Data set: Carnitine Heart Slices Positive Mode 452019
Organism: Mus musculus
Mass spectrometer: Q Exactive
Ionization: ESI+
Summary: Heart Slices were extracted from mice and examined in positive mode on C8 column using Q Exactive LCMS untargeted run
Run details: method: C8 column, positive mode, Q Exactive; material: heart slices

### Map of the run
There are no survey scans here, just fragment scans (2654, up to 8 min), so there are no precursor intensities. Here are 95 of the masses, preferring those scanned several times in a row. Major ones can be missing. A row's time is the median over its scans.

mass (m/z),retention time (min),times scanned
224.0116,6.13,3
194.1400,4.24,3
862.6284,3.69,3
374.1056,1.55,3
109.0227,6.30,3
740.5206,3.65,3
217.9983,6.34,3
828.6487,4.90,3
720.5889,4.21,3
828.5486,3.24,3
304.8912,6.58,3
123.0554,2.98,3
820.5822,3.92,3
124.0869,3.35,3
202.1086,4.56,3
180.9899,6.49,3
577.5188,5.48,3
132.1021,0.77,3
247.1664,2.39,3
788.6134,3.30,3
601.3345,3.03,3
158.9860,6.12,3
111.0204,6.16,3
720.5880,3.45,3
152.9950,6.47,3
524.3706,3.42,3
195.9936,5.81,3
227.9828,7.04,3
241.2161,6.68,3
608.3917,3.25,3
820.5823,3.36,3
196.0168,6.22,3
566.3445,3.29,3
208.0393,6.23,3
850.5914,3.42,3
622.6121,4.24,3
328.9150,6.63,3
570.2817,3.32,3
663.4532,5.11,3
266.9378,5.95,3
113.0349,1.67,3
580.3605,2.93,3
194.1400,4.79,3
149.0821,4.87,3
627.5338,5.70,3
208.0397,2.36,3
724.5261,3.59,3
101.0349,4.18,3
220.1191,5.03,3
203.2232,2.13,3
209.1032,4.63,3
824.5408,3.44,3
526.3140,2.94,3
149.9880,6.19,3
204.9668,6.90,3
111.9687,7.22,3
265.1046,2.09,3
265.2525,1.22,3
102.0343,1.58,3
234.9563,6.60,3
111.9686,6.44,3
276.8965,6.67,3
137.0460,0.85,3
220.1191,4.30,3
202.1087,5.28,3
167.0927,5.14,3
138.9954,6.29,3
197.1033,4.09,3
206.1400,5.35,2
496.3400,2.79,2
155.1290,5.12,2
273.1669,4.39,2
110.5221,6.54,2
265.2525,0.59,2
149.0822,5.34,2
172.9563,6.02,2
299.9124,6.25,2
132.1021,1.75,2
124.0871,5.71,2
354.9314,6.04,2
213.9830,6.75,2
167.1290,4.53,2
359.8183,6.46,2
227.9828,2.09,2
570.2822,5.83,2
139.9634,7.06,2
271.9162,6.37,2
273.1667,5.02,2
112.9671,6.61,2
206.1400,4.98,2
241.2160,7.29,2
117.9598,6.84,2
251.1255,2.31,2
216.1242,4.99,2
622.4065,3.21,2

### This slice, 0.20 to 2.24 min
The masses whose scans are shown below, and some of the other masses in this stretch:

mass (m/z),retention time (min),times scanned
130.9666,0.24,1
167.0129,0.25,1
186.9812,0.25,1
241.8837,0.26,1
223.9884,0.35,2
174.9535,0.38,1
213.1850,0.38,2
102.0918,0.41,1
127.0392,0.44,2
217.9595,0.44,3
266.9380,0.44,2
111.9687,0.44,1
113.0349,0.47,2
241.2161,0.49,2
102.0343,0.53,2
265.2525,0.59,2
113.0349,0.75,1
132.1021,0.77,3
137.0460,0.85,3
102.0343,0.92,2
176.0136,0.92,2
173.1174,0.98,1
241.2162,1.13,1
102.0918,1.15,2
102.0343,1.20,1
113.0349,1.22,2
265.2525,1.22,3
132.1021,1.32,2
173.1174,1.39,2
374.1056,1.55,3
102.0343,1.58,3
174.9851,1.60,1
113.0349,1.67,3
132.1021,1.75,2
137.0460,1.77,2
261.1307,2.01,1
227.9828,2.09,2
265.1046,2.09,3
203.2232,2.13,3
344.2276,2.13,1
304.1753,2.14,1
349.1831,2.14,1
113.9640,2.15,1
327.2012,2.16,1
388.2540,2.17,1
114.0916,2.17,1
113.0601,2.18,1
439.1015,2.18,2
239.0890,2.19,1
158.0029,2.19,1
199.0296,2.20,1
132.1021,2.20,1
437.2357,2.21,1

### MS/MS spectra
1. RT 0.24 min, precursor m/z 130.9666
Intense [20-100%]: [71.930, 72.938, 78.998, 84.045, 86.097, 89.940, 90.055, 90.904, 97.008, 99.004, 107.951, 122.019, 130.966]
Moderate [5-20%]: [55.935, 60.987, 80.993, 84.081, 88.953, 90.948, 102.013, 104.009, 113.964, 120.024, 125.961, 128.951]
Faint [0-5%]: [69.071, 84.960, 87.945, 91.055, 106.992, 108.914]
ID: Reads as iron adduct ion (FeC2H5NO2+). Estimated probability 0.97.

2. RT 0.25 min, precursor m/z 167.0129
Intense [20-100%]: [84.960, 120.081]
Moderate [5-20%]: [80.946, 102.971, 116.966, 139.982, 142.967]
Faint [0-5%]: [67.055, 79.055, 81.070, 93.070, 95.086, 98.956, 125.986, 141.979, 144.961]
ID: Reads as inorganic or metal-containing ion. A better scan would help confirm this. Estimated probability 0.72.

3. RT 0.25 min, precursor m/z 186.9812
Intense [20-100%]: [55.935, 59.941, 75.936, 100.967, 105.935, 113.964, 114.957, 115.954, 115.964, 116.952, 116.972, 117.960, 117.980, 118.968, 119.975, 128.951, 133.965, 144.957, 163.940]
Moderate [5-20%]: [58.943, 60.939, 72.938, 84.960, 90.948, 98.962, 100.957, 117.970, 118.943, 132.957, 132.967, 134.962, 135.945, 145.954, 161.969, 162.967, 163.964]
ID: Reads as inorganic or metal-containing ion. Estimated probability 0.65.

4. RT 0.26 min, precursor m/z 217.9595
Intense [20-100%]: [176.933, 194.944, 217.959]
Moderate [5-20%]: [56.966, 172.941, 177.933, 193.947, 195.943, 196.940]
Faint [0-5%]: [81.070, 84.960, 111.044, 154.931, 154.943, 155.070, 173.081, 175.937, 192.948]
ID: Reads as inorganic or metal-containing ion. Estimated probability 0.80.

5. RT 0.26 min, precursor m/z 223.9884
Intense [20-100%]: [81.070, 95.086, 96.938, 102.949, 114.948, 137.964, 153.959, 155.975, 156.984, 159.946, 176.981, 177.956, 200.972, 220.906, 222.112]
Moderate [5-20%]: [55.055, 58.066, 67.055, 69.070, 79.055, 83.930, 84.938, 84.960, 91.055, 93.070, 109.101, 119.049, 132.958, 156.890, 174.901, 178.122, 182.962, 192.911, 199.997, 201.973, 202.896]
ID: Reads as inorganic or metal-containing ion. Estimated probability 0.65.

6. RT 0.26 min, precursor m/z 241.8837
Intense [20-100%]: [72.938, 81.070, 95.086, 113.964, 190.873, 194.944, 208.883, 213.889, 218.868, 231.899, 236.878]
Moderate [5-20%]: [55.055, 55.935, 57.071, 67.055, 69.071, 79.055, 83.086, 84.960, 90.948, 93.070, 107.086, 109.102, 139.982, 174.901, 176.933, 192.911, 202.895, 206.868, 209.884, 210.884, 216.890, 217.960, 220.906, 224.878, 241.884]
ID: Reads as inorganic or metal-containing ion. Estimated probability 0.80.

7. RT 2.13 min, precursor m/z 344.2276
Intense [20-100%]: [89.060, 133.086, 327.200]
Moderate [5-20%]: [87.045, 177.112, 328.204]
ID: [M+NH4]+ of C14H30O8, probably heptaethylene glycol, OCCOCCOCCOCCOCCOCCOCCO. Estimated probability 0.73. Likely class: Organooxygen compounds.
Assigned peaks: m/z 177.112 C8H17O4+; m/z 133.086 C6H13O3+; m/z 89.060 C4H9O2+; m/z 87.045 C4H7O2+
Chance of each structure for C14H30O8 [M+NH4]+: heptaethylene glycol, OCCOCCOCCOCCOCCOCCOCCO 73%; other 27%

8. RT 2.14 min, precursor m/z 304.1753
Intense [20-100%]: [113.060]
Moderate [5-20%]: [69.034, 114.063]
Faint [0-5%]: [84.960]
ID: [M+NH4]+ of C14H22O6, probably C=C(C)C(=O)OCCOCCOCCOC(=O)C(=C)C. Estimated probability 0.70.
Assigned peaks: m/z 113.060 C6H9O2+; m/z 69.034 C4H5O+
Chance of each structure for C14H22O6 [M+NH4]+: C=C(C)C(=O)OCCOCCOCCOC(=O)C(=C)C 70%; other 30%

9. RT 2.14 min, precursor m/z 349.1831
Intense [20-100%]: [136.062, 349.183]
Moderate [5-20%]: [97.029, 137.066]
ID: Elutes with scan 7, and together they fit one molecule, C14H30O8, as [M+NH4]+ there and [M+Na]+ here. That would make the ion C14H30NaO8+.

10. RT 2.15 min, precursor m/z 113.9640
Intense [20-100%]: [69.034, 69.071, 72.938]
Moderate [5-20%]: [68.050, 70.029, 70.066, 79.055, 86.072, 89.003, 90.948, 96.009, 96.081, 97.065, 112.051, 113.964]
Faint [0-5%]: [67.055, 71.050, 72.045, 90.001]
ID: Reads as iron adduct ion (FeC2H4NO+). A better scan would help confirm this. Estimated probability 0.91.

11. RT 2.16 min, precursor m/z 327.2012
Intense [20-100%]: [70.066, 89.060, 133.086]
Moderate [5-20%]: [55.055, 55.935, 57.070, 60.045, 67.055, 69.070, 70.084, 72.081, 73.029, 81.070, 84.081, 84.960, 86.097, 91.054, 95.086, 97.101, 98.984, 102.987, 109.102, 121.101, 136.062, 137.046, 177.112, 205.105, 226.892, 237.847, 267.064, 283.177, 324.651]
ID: Elutes with scan 7, and together they fit one molecule, C14H30O8, as [M+NH4]+ there and [M+H]+ here. From this scan alone: Fragments with one fitting formula: 121.101 C9H13+, 109.102 C8H13+, 97.101 C7H13+, 95.086 C7H11+, 91.054 C7H7+, 89.060 C4H9O2+, 86.097 C5H12N+, 84.081 C5H10N+, 81.070 C6H9+, 73.029 C3H5O2+, 72.081 C4H10N+, 70.066 C4H8N+, 69.070 C5H9+, 67.055 C5H7+, 60.045 C2H6NO+, 57.070 C4H9+, 55.055 C4H7+. Often a marker: 89.060 (polyethylene glycol unit), 70.066 (proline immonium); isomers are possible.

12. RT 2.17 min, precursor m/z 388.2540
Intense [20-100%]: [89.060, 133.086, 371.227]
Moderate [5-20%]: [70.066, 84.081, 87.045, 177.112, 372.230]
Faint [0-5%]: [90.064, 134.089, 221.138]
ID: [M+NH4]+ of C16H34O9, probably Octaethylene glycol, OCCOCCOCCOCCOCCOCCOCCOCCO. Estimated probability 0.89. Likely class: Organooxygen compounds.
Assigned peaks: m/z 371.227 C16H35O9+ loss of NH3; m/z 177.112 C8H17O4+; m/z 133.086 C6H13O3+; m/z 89.060 C4H9O2+; m/z 87.045 C4H7O2+
Chance of each structure for C16H34O9 [M+NH4]+: Octaethylene glycol, OCCOCCOCCOCCOCCOCCOCCOCCO 89%; other 11%

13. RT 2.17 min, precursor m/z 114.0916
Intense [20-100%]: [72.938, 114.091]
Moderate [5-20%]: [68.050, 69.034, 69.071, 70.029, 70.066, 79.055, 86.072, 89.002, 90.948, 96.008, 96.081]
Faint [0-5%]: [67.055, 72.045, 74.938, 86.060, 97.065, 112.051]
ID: Likely formula C6H11NO ([M+H]+, ion C6H12NO+).

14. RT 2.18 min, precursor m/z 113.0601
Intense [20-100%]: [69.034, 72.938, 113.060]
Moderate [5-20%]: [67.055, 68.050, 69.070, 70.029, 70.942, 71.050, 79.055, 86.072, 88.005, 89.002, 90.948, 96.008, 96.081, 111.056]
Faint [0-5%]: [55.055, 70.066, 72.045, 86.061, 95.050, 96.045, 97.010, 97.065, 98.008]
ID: Composition C6H9O2+; not identified further. May be an in-source fragment. Much of the strong signal is not assigned to this ion.

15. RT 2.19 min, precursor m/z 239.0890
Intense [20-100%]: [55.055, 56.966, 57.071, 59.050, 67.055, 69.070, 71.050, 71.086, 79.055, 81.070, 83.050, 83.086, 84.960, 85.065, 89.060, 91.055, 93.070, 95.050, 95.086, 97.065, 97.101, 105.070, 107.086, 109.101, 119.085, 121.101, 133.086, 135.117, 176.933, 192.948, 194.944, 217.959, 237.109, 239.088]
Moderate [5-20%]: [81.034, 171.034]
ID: Fragments with one fitting formula: 109.101 C8H13+, 107.086 C8H11+, 97.101 C7H13+, 97.065 C6H9O+, 95.086 C7H11+, 95.050 C6H7O+, 93.070 C7H9+, 89.060 C4H9O2+, 85.065 C5H9O+, 83.086 C6H11+, 83.050 C5H7O+, 81.070 C6H9+, 81.034 C5H5O+, 79.055 C6H7+, 71.086 C5H11+, 71.050 C4H7O+, 69.070 C5H9+, 67.055 C5H7+, 59.050 C3H7O+, 57.071 C4H9+, 55.055 C4H7+. Often a marker: 89.060 (polyethylene glycol unit); isomers are possible.

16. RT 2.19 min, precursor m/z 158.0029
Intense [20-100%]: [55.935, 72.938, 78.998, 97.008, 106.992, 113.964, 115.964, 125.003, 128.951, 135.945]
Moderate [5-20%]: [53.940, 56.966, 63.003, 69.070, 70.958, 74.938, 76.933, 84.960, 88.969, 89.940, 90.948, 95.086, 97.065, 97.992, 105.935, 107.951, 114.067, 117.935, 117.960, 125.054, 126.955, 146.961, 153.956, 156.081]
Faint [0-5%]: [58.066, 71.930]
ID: Reads as inorganic or metal-containing ion. Estimated probability 0.80.

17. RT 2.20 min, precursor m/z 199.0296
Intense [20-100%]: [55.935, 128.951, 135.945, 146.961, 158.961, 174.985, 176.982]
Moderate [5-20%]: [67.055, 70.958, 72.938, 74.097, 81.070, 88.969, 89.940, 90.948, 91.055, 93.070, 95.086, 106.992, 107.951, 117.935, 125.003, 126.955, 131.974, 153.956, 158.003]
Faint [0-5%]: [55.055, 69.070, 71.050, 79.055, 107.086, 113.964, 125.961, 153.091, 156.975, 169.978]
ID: Reads as inorganic or metal-containing ion. Estimated probability 0.80.

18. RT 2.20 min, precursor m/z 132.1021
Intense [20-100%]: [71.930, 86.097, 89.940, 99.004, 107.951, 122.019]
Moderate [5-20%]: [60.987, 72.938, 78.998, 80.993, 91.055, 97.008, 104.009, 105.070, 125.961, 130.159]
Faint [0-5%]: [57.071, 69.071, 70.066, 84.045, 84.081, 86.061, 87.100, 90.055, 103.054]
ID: Likely formula C6H13NO2 ([M+H]+, ion C6H14NO2+). Much of the strong signal is not assigned to this ion.

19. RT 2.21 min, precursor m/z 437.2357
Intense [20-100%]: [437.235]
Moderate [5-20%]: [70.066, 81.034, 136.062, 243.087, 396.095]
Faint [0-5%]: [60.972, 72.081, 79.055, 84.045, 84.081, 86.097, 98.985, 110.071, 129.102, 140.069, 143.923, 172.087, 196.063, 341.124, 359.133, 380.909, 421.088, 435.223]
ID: Fragments with one fitting formula: 172.087 C10H10N3+, 110.071 C5H8N3+, 86.097 C5H12N+, 84.081 C5H10N+, 84.045 C4H6NO+, 81.034 C5H5O+, 79.055 C6H7+, 72.081 C4H10N+, 70.066 C4H8N+. Often a marker: 110.071 (histidine immonium), 86.097 (leucine or isoleucine immonium), 84.081 (lysine or pipecolate immonium); isomers are possible.

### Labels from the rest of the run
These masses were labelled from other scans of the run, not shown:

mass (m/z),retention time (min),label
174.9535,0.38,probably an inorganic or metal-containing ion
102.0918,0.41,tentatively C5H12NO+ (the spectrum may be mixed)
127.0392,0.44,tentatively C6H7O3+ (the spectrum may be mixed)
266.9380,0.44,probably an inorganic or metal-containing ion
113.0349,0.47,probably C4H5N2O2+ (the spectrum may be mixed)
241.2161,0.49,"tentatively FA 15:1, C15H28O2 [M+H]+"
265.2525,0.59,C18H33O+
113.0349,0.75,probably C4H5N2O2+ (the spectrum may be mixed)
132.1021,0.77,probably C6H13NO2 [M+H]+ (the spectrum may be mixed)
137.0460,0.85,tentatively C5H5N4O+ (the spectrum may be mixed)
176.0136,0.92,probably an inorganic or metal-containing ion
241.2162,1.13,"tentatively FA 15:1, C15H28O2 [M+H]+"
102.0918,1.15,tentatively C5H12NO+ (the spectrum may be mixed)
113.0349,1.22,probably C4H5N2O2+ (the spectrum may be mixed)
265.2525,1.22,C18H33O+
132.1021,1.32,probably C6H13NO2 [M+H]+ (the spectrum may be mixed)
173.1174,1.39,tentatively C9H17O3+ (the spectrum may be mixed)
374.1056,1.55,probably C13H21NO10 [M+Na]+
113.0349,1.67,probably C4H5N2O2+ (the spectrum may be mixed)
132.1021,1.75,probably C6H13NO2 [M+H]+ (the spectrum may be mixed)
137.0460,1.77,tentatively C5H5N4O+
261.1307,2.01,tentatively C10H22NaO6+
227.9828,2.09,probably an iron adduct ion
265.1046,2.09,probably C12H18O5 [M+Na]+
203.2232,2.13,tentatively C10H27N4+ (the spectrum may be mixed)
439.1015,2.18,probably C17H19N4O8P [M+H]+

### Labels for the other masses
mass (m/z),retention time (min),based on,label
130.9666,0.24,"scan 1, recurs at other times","probably an iron adduct ion (perhaps background, or a peak's tail)"
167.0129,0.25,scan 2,probably an inorganic or metal-containing ion
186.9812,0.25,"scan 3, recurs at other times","probably an inorganic or metal-containing ion (perhaps background, or a peak's tail)"
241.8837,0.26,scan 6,probably an inorganic or metal-containing ion
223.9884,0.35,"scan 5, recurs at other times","probably an inorganic or metal-containing ion (perhaps background, or a peak's tail)"
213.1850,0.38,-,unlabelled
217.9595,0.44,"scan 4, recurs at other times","probably an inorganic or metal-containing ion (perhaps background, or a peak's tail)"
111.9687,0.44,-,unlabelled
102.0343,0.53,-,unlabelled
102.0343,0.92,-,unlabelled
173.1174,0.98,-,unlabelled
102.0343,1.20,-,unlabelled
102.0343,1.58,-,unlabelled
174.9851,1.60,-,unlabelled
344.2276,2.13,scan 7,"likely heptaethylene glycol, C14H30O8 [M+NH4]+, usually a lab contaminant"
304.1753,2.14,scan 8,"likely C=C(C)C(=O)OCCOCCOCCOC(=O)C(=C)C, C14H22O6 [M+NH4]+, usually a lab contaminant"
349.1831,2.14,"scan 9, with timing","probably [M+Na]+ of the molecule that gives 344.2276 (likely heptaethylene glycol), usually a lab contaminant"
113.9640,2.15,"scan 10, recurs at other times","probably an iron adduct ion (perhaps background, or a peak's tail)"
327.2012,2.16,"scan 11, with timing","probably [M+H]+ of the molecule that gives 344.2276 (likely heptaethylene glycol), usually a lab contaminant"
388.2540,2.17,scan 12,"likely Octaethylene glycol, C16H34O9 [M+NH4]+, usually a lab contaminant"
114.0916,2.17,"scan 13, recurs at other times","probably C6H11NO [M+H]+ (perhaps background, or a peak's tail)"
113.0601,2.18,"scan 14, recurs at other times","probably C6H9O2+ (the spectrum may be mixed) (perhaps background, or a peak's tail)"
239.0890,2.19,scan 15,unlabelled
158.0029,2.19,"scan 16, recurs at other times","probably an inorganic or metal-containing ion (perhaps background, or a peak's tail)"
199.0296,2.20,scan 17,probably an inorganic or metal-containing ion
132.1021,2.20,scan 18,probably C6H13NO2 [M+H]+ (the spectrum may be mixed)
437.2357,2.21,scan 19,unlabelled

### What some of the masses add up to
- At 2.13 min, 3 masses probably come from one molecule, likely heptaethylene glycol (C14H30O8), usually a lab contaminant: 344.2276 [M+NH4]+, 327.2012 [M+H]+ and 349.1831 [M+Na]+.